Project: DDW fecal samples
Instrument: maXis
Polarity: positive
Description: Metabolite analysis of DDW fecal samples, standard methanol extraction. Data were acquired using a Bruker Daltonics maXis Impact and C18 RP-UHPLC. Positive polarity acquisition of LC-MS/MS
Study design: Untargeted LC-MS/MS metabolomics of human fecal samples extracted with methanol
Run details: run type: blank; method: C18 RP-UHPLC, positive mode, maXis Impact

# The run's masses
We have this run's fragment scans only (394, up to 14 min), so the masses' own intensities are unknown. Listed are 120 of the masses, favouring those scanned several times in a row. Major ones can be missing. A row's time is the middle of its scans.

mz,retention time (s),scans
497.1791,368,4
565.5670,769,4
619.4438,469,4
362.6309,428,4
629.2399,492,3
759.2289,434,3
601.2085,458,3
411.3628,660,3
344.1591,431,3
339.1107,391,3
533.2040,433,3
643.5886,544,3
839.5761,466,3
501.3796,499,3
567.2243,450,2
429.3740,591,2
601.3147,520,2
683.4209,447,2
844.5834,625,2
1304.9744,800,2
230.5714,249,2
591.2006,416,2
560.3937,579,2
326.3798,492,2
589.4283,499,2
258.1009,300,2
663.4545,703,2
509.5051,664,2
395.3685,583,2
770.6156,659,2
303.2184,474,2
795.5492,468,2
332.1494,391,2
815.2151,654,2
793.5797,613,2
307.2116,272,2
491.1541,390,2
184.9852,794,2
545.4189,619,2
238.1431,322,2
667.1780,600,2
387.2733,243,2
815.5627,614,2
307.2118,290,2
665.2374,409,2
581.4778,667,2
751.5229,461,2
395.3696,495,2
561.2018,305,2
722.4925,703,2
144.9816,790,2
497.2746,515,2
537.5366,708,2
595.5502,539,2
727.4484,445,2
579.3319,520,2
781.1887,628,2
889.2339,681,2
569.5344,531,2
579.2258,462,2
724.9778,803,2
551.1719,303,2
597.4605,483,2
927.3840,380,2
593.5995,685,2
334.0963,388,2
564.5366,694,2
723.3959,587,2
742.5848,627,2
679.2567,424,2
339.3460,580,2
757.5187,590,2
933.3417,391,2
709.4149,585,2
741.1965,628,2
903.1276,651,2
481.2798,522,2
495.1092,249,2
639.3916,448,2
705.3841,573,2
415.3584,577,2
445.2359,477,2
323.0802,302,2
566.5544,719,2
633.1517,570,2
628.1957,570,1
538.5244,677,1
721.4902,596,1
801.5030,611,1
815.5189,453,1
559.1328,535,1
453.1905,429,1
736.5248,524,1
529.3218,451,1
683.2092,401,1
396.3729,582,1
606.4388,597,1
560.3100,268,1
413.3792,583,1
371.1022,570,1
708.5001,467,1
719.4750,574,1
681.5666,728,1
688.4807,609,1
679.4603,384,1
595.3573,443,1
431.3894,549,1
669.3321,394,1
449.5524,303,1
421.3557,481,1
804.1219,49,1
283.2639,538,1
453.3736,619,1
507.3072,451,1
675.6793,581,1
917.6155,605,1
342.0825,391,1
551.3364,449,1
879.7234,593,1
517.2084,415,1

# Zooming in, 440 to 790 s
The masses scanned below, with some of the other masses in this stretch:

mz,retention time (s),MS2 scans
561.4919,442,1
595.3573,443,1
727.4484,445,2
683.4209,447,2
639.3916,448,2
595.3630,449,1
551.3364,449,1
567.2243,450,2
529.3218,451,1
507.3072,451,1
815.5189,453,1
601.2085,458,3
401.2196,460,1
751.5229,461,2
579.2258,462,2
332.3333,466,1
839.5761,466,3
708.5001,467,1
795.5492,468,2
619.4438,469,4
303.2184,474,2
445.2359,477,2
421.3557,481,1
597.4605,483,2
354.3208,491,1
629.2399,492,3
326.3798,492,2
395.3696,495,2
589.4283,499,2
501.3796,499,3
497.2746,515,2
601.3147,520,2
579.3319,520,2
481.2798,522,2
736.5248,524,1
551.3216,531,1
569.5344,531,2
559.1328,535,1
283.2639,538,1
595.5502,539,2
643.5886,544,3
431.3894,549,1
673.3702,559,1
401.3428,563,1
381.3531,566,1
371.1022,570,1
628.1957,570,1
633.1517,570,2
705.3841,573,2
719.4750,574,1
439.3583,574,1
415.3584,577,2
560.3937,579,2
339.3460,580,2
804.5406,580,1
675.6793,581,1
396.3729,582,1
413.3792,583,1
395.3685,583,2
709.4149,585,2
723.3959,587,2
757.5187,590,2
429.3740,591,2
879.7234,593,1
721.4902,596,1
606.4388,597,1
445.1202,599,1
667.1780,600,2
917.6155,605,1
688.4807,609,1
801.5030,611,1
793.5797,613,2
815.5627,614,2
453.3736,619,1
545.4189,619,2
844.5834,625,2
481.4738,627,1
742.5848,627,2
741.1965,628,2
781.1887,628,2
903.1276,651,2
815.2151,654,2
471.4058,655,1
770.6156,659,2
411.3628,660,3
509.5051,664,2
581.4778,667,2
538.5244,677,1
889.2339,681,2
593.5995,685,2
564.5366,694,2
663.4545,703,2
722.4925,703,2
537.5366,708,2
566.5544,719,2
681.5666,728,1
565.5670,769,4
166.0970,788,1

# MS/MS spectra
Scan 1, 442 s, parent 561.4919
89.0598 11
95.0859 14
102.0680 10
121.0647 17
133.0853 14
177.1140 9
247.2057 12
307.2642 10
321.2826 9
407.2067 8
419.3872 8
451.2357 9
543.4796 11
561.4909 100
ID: The ion is C36H65O4+.
Annotated peaks:
m/z 561.4909 precursor
m/z 543.4796 C36H63O3+ (loss of H2O)
m/z 419.3872 C28H51O2+
m/z 307.2642 C20H35O2+
m/z 247.2057 C17H27O+
m/z 121.0647 C8H9O+
m/z 95.0859 C7H11+

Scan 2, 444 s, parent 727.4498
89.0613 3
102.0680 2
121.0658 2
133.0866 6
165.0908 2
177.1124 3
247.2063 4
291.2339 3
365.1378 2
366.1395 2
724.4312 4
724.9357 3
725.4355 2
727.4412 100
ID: Small ions: 133.0866 C6H13O3+, 121.0658 C8H9O+. Commonly read as 133.0866 (polyethylene glycol unit), though other structures fit. Formula: undetermined. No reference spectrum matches.

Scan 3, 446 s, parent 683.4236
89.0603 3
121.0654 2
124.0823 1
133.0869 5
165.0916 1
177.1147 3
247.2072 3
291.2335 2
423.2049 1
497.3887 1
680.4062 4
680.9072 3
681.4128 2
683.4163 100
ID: Small ions: 133.0869 C6H13O3+, 121.0654 C8H9O+, 89.0603 C4H9O2+. Commonly read as 133.0869 (polyethylene glycol unit), 89.0603 (polyethylene glycol unit), though other structures fit. Formula: undetermined. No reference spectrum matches.

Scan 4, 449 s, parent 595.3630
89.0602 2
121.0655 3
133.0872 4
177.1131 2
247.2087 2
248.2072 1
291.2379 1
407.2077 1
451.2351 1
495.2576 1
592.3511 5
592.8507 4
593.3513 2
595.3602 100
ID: Small ions: 121.0655 C8H9O+, 89.0602 C4H9O2+. Commonly read as 89.0602 (polyethylene glycol unit), though other structures fit. Formula: undetermined. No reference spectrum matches.

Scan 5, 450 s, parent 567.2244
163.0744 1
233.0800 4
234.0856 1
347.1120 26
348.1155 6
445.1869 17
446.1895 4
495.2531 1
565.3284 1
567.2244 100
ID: Likely formula C29H36O10 ([M+Na]+, ion C29H36NaO10+).
Annotated peaks:
m/z 567.2244 precursor
m/z 445.1869 C24H29O8+

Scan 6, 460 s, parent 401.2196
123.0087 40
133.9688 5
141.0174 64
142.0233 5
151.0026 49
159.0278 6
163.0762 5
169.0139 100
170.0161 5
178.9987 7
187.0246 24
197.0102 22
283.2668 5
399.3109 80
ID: Likely formula C20H32O8 ([M+H]+, ion C20H33O8+). Likely class: Carboxylic acids and derivatives.
Annotated peaks:
m/z 187.0246 C7H7O6+
m/z 169.0139 C7H5O5+
m/z 163.0762 C10H11O2+
m/z 159.0278 C6H7O5+
m/z 141.0174 C6H5O4+

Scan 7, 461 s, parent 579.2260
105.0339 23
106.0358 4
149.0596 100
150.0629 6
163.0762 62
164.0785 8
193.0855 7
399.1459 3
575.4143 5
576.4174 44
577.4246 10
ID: Best ion formula, uncertain: C32H35O10+. Likely class: Benzene and substituted derivatives. A better scan would help confirm this.
Annotated peaks:
m/z 193.0855 C11H13O3+
m/z 163.0762 C10H11O2+
m/z 149.0596 C9H9O2+
m/z 105.0339 C7H5O+

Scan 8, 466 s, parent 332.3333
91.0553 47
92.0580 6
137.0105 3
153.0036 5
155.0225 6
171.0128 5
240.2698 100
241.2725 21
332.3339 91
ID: [M]+ of C23H42N: Benzyl-dimethyl-tetradecylammonium, CCCCCCCCCCCCCC[N+](C)(C)Cc1ccccc1, or an isomer much like it. Likely class: Benzene and substituted derivatives.
Annotated peaks:
m/z 332.3339 precursor
m/z 240.2698 C16H34N+ (loss of C7H8)
m/z 91.0553 C7H7+

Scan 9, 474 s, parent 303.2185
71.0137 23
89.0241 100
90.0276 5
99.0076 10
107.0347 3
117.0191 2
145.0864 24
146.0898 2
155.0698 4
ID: [M+H]+ of C16H30O5; best candidate, uncertain: dibutyl 2-butoxybutanedioate, CCCCOC(=O)CC(OCCCC)C(=O)OCCCC.
Structure candidates for C16H30O5 [M+H]+, most likely first:
dibutyl 2-butoxybutanedioate, CCCCOC(=O)CC(OCCCC)C(=O)OCCCC 0.58
bis(2-methylpropyl) 2-(2-methylpropoxy)butanedioate, CC(C)COC(=O)CC(OCC(C)C)C(=O)OCC(C)C 0.09
other 0.33
Annotated peaks:
m/z 145.0864 C7H13O3+
m/z 99.0076 C4H3O3+
m/z 89.0241 C3H5O3+
m/z 71.0137 C3H3O2+

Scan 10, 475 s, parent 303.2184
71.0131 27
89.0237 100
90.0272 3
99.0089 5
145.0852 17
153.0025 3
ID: [M+H]+ of C16H30O5; best candidate, uncertain: dibutyl 2-butoxybutanedioate, CCCCOC(=O)CC(OCCCC)C(=O)OCCCC.
Structure candidates for C16H30O5 [M+H]+, most likely first:
dibutyl 2-butoxybutanedioate, CCCCOC(=O)CC(OCCCC)C(=O)OCCCC 0.59
bis(2-methylpropyl) 2-(2-methylpropoxy)butanedioate, CC(C)COC(=O)CC(OCC(C)C)C(=O)OCC(C)C 0.09
other 0.32
Annotated peaks:
m/z 145.0852 C7H13O3+
m/z 89.0237 C3H5O3+
m/z 71.0131 C3H3O2+

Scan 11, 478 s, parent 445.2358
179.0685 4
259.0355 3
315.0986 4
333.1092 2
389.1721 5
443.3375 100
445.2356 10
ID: Best ion formula, uncertain: C20H39NaO7P+. Much of the strong signal is not assigned to this ion.

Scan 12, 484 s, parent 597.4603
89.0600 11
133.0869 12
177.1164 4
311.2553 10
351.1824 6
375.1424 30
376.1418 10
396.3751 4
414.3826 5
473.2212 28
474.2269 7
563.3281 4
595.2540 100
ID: Small ions: 133.0869 C6H13O3+, 89.0600 C4H9O2+. Formula: undetermined. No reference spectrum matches.

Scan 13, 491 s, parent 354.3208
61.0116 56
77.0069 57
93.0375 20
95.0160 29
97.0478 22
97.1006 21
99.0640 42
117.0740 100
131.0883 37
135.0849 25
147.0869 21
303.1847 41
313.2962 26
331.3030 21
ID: Small ions: 97.1006 C7H13+. Formula: undetermined. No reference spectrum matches.

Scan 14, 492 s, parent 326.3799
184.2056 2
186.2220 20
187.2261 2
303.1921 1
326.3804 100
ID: [M]+ of C22H48N: Didecyl-dimethylammonium, CCCCCCCCCC[N+](C)(C)CCCCCCCCCC, or an isomer much like it. Likely class: Organonitrogen compounds.
Annotated peaks:
m/z 326.3804 precursor
m/z 186.2220 C12H28N+
m/z 184.2056 C12H26N+

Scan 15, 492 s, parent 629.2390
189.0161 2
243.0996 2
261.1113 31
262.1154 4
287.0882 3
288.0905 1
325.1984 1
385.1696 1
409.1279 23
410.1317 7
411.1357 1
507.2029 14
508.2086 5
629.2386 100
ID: Best ion formula, uncertain: C34H38NaO10+.
Annotated peaks:
m/z 629.2386 precursor
m/z 507.2029 C29H31O8+
m/z 287.0882 C14H16NaO5+
m/z 243.0996 C13H16NaO3+
m/z 189.0161 C8H6NaO4+

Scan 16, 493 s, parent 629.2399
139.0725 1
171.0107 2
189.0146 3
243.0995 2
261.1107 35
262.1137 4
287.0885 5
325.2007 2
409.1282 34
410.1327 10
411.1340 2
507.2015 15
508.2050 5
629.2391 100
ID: Best ion formula, uncertain: C34H38NaO10+.
Annotated peaks:
m/z 629.2391 precursor
m/z 287.0885 C14H16NaO5+
m/z 243.0995 C13H16NaO3+
m/z 189.0146 C8H6NaO4+

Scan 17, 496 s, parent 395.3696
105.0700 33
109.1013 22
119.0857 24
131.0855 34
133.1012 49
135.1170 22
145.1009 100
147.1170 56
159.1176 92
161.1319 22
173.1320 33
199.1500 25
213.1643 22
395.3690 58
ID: Best ion formula, uncertain: C29H47+. Likely class: Steroids and steroid derivatives.
Structure candidates, most likely first:
Ikshusterol, CCC(CCC(C)C1CCC2C3C(O)C=C4CC(O)CCC4(C)C3CCC12C)C(C)C as [M+H-2H2O]+ 0.19
Stigmast-4-ene-3,6-diol, CCC(CCC(C)C1CCC2C3CC(O)C4=CC(O)CCC4(C)C3CCC12C)C(C)C as [M+H-2H2O]+ 0.04
CCC(CCC(C)C1CCC2C3C=CC4=CC=CCC4(C)C3CCC12C)C(C)C as [M+H]+ 0.04
other 0.73
Annotated peaks:
m/z 395.3690 precursor
m/z 213.1643 C16H21+
m/z 173.1320 C13H17+
m/z 161.1319 C12H17+
m/z 159.1176 C12H15+
m/z 147.1170 C11H15+
m/z 145.1009 C11H13+
m/z 135.1170 C10H15+
m/z 133.1012 C10H13+
m/z 131.0855 C10H11+
m/z 119.0857 C9H11+
m/z 109.1013 C8H13+
m/z 105.0700 C8H9+

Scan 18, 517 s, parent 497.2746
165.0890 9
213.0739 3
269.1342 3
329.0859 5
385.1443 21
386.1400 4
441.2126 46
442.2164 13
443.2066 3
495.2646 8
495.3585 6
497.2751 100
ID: Mass differences fit C4H8 to 441.2126. Candidate ion formulas, none certain: C24H42NaO9+ 0.12. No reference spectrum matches.

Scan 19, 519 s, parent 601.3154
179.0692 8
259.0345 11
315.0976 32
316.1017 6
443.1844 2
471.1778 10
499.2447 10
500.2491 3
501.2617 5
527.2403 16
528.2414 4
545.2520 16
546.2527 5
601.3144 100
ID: Likely formula C28H51O10P ([M+Na]+, ion C28H51NaO10P+). A better scan would help confirm this.
Annotated peaks:
m/z 601.3144 precursor
m/z 545.2520 C24H43NaO10P+ (loss of C4H8)
m/z 527.2403 C24H41NaO9P+ (loss of C4H10O)
m/z 471.1778 C20H33NaO9P+
m/z 259.0345 C8H13NaO6P+
m/z 179.0692 C10H11O3+

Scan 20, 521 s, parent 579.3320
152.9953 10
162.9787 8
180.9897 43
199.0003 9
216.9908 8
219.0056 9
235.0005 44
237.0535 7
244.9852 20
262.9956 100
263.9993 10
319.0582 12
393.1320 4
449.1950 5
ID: Appears at about the same time as scan 19, and together they fit one molecule, C28H51O10P, as [M+Na]+ there and [M+H]+ here. That would make the ion C28H52O10P+.
Annotated peaks:
m/z 449.1950 C20H34O9P+
m/z 393.1320 C16H26O9P+
m/z 262.9956 C8H8O8P+
m/z 244.9852 C8H6O7P+
m/z 235.0005 C7H8O7P+
m/z 219.0056 C7H8O6P+
m/z 216.9908 C7H6O6P+
m/z 199.0003 C4H8O7P+
m/z 180.9897 C4H6O6P+
m/z 162.9787 C4H4O5P+
m/z 152.9953 C3H6O5P+

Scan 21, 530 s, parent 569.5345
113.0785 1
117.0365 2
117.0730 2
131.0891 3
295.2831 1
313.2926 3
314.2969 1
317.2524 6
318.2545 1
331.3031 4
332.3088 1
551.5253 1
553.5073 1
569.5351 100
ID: Mass differences fit H2O to 551.5253. Candidate ion formulas, none certain: C36H73O2S+ 0.08. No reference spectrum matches.

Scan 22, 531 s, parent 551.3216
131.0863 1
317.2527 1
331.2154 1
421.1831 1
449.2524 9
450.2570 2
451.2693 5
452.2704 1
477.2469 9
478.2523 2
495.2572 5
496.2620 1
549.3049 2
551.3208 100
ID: Mass differences fit C4H8 to 495.2572. Small ions: 131.0863 C10H11+. Formula: undetermined. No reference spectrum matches.

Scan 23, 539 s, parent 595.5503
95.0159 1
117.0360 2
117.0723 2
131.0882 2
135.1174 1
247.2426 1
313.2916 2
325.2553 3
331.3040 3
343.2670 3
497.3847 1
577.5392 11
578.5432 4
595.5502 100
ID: Mass differences fit H2O to 577.5392. Small ions: 135.1174 C10H15+. Candidate ion formulas, none certain: C38H75O2S+ 0.13. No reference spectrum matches.

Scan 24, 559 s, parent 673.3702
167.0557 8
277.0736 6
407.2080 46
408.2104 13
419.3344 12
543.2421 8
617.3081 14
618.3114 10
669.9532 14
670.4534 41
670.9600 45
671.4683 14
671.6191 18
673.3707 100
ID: Mass differences fit C4H8 to 617.3081. Formula: undetermined. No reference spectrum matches.

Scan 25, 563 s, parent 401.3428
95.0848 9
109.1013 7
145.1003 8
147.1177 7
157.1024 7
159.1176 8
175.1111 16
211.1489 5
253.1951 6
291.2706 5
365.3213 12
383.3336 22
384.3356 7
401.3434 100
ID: Likely formula C27H44O2 ([M+H]+, ion C27H45O2+).
Structure candidates for C27H44O2 [M+H]+, most likely first:
7-Oxocholesterol, CC(C)CCCC(C)C1CCC2C3C(=O)C=C4CC(O)CCC4(C)C3CCC12C 0.17
CC(C)CCCC(C)C1CC(O)C2C3CC=C4CC(=O)CCC4(C)C3CCC12C 0.08
alfacalcidol, C=C1C(=CC=C2CCCC3(C)C2CCC3C(C)CCCC(C)C)CC(O)CC1O 0.04
other 0.71
Annotated peaks:
m/z 401.3434 precursor
m/z 383.3336 C27H43O+ (loss of H2O)
m/z 365.3213 C27H41+ (loss of 2 H2O)
m/z 211.1489 C16H19+
m/z 175.1111 C12H15O+
m/z 159.1176 C12H15+
m/z 147.1177 C11H15+
m/z 145.1003 C11H13+
m/z 109.1013 C8H13+
m/z 95.0848 C7H11+

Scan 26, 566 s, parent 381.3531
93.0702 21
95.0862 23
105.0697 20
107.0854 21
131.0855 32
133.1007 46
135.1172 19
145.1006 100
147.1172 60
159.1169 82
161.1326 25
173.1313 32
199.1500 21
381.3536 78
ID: The ion is C28H45+. Likely class: Steroids and steroid derivatives.
Annotated peaks:
m/z 381.3536 precursor
m/z 173.1313 C13H17+
m/z 161.1326 C12H17+
m/z 159.1169 C12H15+
m/z 147.1172 C11H15+
m/z 145.1006 C11H13+
m/z 135.1172 C10H15+
m/z 133.1007 C10H13+
m/z 131.0855 C10H11+
m/z 107.0854 C8H11+
m/z 105.0697 C8H9+
m/z 95.0862 C7H11+
m/z 93.0702 C7H9+

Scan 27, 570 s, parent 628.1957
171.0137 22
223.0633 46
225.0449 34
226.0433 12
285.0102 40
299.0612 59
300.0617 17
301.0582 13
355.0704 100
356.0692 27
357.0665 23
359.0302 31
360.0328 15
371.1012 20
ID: Reads as siloxane background ion.

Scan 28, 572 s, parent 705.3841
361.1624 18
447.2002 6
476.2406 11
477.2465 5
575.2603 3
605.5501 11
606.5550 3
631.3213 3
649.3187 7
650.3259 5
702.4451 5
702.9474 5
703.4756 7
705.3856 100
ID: Best ion formula, uncertain: C36H58NaO12+.
Annotated peaks:
m/z 705.3856 precursor
m/z 650.3259 C32H51NaO12+•
m/z 649.3187 C32H50NaO12+ (loss of C4H8)

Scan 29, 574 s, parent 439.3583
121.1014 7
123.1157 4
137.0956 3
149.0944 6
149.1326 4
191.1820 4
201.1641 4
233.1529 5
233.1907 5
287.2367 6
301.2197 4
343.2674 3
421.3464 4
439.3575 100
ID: Likely formula C30H46O2 ([M+H]+, ion C30H47O2+). Likely class: Prenol lipids.
Structure candidates for C30H46O2 [M+H]+, most likely first:
Olean-12-ene-3,11-dione, CC1(C)CCC2(C)CCC3(C)C(=CC(=O)C4C5(C)CCC(=O)C(C)(C)C5CCC43C)C2C1 0.07
CC1CCC2(C)CCC3(C)C(=CC(=O)C4C5(C)CCC(=O)C(C)(C)C5CCC43C)C2C1C 0.05
CC1(CO)CCC2(C)CCC3(C)C(=CC(=O)C4C5(C)CC=CC(C)(C)C5CCC43C)C2C1 0.04
other 0.84
Annotated peaks:
m/z 439.3575 precursor
m/z 421.3464 C30H45O+ (loss of H2O)
m/z 287.2367 C20H31O+
m/z 233.1907 C16H25O+
m/z 233.1529 C15H21O2+
m/z 201.1641 C15H21+
m/z 149.1326 C11H17+
m/z 137.0956 C9H13O+
m/z 121.1014 C9H13+

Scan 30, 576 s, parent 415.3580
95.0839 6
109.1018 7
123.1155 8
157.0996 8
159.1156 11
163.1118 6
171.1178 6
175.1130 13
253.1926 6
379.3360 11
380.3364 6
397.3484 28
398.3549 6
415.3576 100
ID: The ion is C28H47O2+. A better scan would help confirm this.

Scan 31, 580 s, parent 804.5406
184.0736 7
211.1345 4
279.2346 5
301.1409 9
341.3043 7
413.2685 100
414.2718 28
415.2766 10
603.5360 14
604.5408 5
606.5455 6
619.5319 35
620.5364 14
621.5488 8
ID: Likely the lipid PS 36:2;O (C42H78NO11P, [M+H]+).
Annotated peaks:
m/z 621.5488 C39H73O5+
m/z 619.5319 C39H71O5+
m/z 606.5455 C38H72NO4+
m/z 603.5360 C39H71O4+
m/z 341.3043 C21H41O3+
m/z 301.1409 C11H26O7P+
m/z 184.0736 C5H15NO4P+

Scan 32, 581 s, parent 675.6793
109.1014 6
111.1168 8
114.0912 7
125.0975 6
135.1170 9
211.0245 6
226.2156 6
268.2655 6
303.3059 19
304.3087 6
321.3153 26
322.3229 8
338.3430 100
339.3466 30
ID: The ion is C44H87N2O2+.
Annotated peaks:
m/z 338.3430 C22H44NO+
m/z 321.3153 C22H41O+
m/z 303.3059 C22H39+
m/z 226.2156 C14H28NO+
m/z 135.1170 C10H15+
m/z 114.0912 C6H12NO+
m/z 111.1168 C8H15+
m/z 109.1014 C8H13+

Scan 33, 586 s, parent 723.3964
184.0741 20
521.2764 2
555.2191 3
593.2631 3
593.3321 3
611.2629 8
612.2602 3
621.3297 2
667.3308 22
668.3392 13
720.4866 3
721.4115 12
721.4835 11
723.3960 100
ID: Mass differences fit C4H8 to 667.3308. Candidate ion formulas, none certain: C38H59O13+ 0.15. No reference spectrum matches.

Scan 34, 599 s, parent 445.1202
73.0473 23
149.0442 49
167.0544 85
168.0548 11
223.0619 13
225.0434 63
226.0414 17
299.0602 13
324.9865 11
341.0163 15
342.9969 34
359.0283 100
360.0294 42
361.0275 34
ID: Reads as siloxane background ion.

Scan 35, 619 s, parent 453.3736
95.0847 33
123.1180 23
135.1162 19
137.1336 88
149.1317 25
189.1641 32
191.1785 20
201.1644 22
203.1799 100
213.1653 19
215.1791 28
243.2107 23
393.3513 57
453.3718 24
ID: The ion is C31H49O2+. Likely class: Prenol lipids.
Annotated peaks:
m/z 453.3718 precursor
m/z 393.3513 C29H45+ (loss of C2H4O2)
m/z 243.2107 C18H27+
m/z 215.1791 C16H23+
m/z 203.1799 C15H23+
m/z 201.1644 C15H21+
m/z 191.1785 C14H23+
m/z 189.1641 C14H21+
m/z 149.1317 C11H17+
m/z 135.1162 C10H15+
m/z 95.0847 C7H11+

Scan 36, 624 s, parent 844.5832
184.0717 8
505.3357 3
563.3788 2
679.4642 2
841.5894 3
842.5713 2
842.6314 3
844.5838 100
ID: Level 4: C49H83NO8P+.

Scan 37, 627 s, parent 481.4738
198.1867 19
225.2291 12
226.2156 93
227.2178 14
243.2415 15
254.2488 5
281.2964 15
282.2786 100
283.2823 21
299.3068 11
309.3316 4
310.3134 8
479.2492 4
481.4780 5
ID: Likely formula C30H60N2O2 ([M+H]+, ion C30H61N2O2+).
Structure candidates for C30H60N2O2 [M+H]+, most likely first:
CCCCCCCCCCCCCCCC(=O)NCCNC(=O)CCCCCCCCCCC (in silico) 0.18
other 0.82
Annotated peaks:
m/z 481.4780 precursor
m/z 299.3068 C18H39N2O+
m/z 282.2786 C18H36NO+
m/z 281.2964 C18H37N2+
m/z 254.2488 C16H32NO+
m/z 243.2415 C14H31N2O+
m/z 226.2156 C14H28NO+

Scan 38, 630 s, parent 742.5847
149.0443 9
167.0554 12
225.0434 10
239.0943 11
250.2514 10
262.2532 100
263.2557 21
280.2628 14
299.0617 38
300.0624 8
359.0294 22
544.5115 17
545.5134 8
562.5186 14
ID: Likely formula C42H79NO9 ([M+H]+, ion C42H80NO9+). Likely class: Sphingolipids.
Annotated peaks:
m/z 562.5186 C36H68NO3+
m/z 545.5134 C33H69O5+
m/z 544.5115 C36H66NO2+
m/z 280.2628 C18H34NO+
m/z 262.2532 C18H32N+
m/z 250.2514 C17H32N+
m/z 239.0943 C15H13NO2+•
m/z 167.0554 C5H11O6+
m/z 149.0443 C5H9O5+

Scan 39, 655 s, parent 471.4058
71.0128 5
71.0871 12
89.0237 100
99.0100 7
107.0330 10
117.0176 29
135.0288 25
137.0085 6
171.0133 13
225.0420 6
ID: The ion is C28H55O5+.
Annotated peaks:
m/z 135.0288 C4H7O5+
m/z 117.0176 C4H5O4+
m/z 107.0330 C3H7O4+
m/z 89.0237 C3H5O3+
m/z 71.0128 C3H3O2+

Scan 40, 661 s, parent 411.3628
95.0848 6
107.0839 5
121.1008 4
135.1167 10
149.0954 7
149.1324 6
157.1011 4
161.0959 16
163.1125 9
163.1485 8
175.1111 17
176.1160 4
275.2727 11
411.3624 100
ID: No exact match. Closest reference: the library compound, CC(C)CCCC(C)C1CCC2C3=CC=C4CC(=O)CCC4(C)C3CCC21C ([M+H]+ 383.3308), shifted by +28.0313 (+C2H4). Ion C29H47O+, neutral C29H46O.
Annotated peaks:
m/z 411.3624 precursor
m/z 275.2727 C20H35+
m/z 175.1111 C12H15O+
m/z 163.1485 C12H19+
m/z 163.1125 C11H15O+
m/z 161.0959 C11H13O+
m/z 157.1011 C12H13+
m/z 149.1324 C11H17+
m/z 149.0954 C10H13O+
m/z 135.1167 C10H15+
m/z 121.1008 C9H13+
m/z 95.0848 C7H11+

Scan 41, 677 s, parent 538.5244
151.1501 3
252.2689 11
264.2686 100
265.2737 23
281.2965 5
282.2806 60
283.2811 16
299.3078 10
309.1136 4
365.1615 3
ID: Lipid Cer 18:1;O2/16:0 (C34H67NO3, [M+H]+), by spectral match. Double-bond positions are not determined. Class: ceramide.
Annotated peaks:
m/z 282.2806 C18H36NO+
m/z 264.2686 C18H34N+
m/z 252.2689 C17H34N+

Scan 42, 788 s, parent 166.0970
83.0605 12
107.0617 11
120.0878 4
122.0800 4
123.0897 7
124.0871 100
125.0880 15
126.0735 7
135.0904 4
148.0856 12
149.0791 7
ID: Likely formula C8H11N3O ([M+H]+, ion C8H12N3O+). A better scan would help confirm this.
Annotated peaks:
m/z 124.0871 C6H10N3+ (loss of C2H2O)
m/z 83.0605 C4H7N2+ (loss of C4H5NO)

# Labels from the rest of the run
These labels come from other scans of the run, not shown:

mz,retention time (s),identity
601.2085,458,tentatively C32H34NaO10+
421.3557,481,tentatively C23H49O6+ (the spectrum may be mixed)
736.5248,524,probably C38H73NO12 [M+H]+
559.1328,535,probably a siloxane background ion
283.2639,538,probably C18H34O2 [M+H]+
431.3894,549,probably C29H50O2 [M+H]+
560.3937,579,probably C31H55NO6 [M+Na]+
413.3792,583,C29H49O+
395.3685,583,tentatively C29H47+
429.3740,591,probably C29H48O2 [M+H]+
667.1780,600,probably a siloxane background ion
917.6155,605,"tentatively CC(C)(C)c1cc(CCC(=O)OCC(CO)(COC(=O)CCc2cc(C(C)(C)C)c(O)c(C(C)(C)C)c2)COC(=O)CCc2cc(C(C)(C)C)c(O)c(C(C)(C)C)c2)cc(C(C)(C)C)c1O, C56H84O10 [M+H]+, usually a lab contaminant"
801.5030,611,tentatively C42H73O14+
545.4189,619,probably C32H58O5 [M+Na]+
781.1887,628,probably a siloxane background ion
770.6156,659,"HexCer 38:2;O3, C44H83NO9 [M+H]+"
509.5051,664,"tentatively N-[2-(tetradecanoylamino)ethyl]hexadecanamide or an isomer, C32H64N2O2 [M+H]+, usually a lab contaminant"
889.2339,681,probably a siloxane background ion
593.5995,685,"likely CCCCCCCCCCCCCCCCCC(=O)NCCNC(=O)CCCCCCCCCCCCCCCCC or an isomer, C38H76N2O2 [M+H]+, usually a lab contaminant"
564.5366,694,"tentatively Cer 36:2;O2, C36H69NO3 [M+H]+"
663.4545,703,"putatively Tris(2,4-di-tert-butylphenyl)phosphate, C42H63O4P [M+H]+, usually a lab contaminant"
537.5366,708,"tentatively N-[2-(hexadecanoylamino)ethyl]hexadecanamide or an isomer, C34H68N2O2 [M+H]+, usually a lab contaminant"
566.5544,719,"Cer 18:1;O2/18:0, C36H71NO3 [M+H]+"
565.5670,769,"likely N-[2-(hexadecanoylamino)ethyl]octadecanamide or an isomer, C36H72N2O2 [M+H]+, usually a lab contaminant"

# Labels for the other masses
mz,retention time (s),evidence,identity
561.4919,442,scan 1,C36H65O4+
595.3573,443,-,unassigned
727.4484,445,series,"likely a PEG-type polymer or detergent, in a series 44.026 Da apart in neutral mass"
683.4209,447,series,"likely a PEG-type polymer or detergent, in a series 44.026 Da apart in neutral mass"
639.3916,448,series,"likely a PEG-type polymer or detergent, in a series 44.026 Da apart in neutral mass"
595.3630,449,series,"likely a PEG-type polymer or detergent, in a series 44.026 Da apart in neutral mass"
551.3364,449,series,"likely a PEG-type polymer or detergent, in a series 44.026 Da apart in neutral mass"
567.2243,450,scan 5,probably C29H36O10 [M+Na]+
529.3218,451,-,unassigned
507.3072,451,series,"likely a PEG-type polymer or detergent, in a series 44.026 Da apart in neutral mass"
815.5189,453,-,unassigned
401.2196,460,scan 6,probably C20H32O8 [M+H]+
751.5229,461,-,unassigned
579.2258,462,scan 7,tentatively C32H35O10+
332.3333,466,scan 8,"Benzyl-dimethyl-tetradecylammonium or an isomer, C23H42N [M]+, usually a lab contaminant"
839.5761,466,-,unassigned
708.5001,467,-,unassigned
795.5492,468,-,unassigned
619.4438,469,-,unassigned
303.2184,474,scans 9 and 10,"tentatively dibutyl 2-butoxybutanedioate, C16H30O5 [M+H]+, usually a lab contaminant"
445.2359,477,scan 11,tentatively C20H39NaO7P+ (the spectrum may be mixed)
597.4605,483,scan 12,unassigned
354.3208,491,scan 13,unassigned
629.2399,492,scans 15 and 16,tentatively C34H38NaO10+
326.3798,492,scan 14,"Didecyl-dimethylammonium or an isomer, C22H48N [M]+, usually a lab contaminant"
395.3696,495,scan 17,tentatively C29H47+
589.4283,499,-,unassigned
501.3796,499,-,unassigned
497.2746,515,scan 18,unassigned
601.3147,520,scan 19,probably C28H51O10P [M+Na]+
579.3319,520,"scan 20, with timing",probably [M+H]+ of the molecule that gives 601.3147 (C28H51O10P)
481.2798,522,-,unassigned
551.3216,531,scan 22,unassigned
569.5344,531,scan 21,unassigned
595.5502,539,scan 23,unassigned
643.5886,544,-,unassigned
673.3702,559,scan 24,unassigned
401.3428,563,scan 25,probably C27H44O2 [M+H]+
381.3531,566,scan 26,C28H45+
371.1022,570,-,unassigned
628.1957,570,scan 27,probably a siloxane background ion
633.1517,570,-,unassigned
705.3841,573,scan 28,tentatively C36H58NaO12+
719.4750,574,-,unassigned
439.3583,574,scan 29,probably C30H46O2 [M+H]+
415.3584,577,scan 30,probably C28H47O2+
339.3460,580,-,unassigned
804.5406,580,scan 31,"likely PS 36:2;O, C42H78NO11P [M+H]+"
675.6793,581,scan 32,C44H87N2O2+
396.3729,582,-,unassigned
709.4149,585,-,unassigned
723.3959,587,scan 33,unassigned
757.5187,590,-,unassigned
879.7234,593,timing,probably [2M+Na]+ of the molecule that gives 429.3740 (C29H48O2)
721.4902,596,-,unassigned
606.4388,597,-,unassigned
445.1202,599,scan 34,probably a siloxane background ion
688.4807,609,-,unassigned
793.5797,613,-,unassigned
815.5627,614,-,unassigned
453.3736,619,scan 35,C31H49O2+
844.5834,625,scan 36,C49H83NO8P+
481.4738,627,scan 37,probably C30H60N2O2 [M+H]+
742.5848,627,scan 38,probably C42H79NO9 [M+H]+
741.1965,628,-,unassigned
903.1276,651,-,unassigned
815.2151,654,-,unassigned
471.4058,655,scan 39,C28H55O5+
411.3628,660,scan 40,probably C29H46O [M+H]+
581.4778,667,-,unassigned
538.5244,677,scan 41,"putatively Cer 18:1;O2/16:0, C34H67NO3 [M+H]+"
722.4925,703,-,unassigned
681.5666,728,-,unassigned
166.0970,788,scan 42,probably C8H11N3O [M+H]+

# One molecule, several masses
- At 520 s, 2 masses probably come from one molecule, C28H51O10P: 601.3147 [M+Na]+ and 579.3319 [M+H]+.
- At 591 s, 2 masses probably come from one molecule, C29H48O2: 429.3740 [M+H]+ and 879.7234 [2M+Na]+.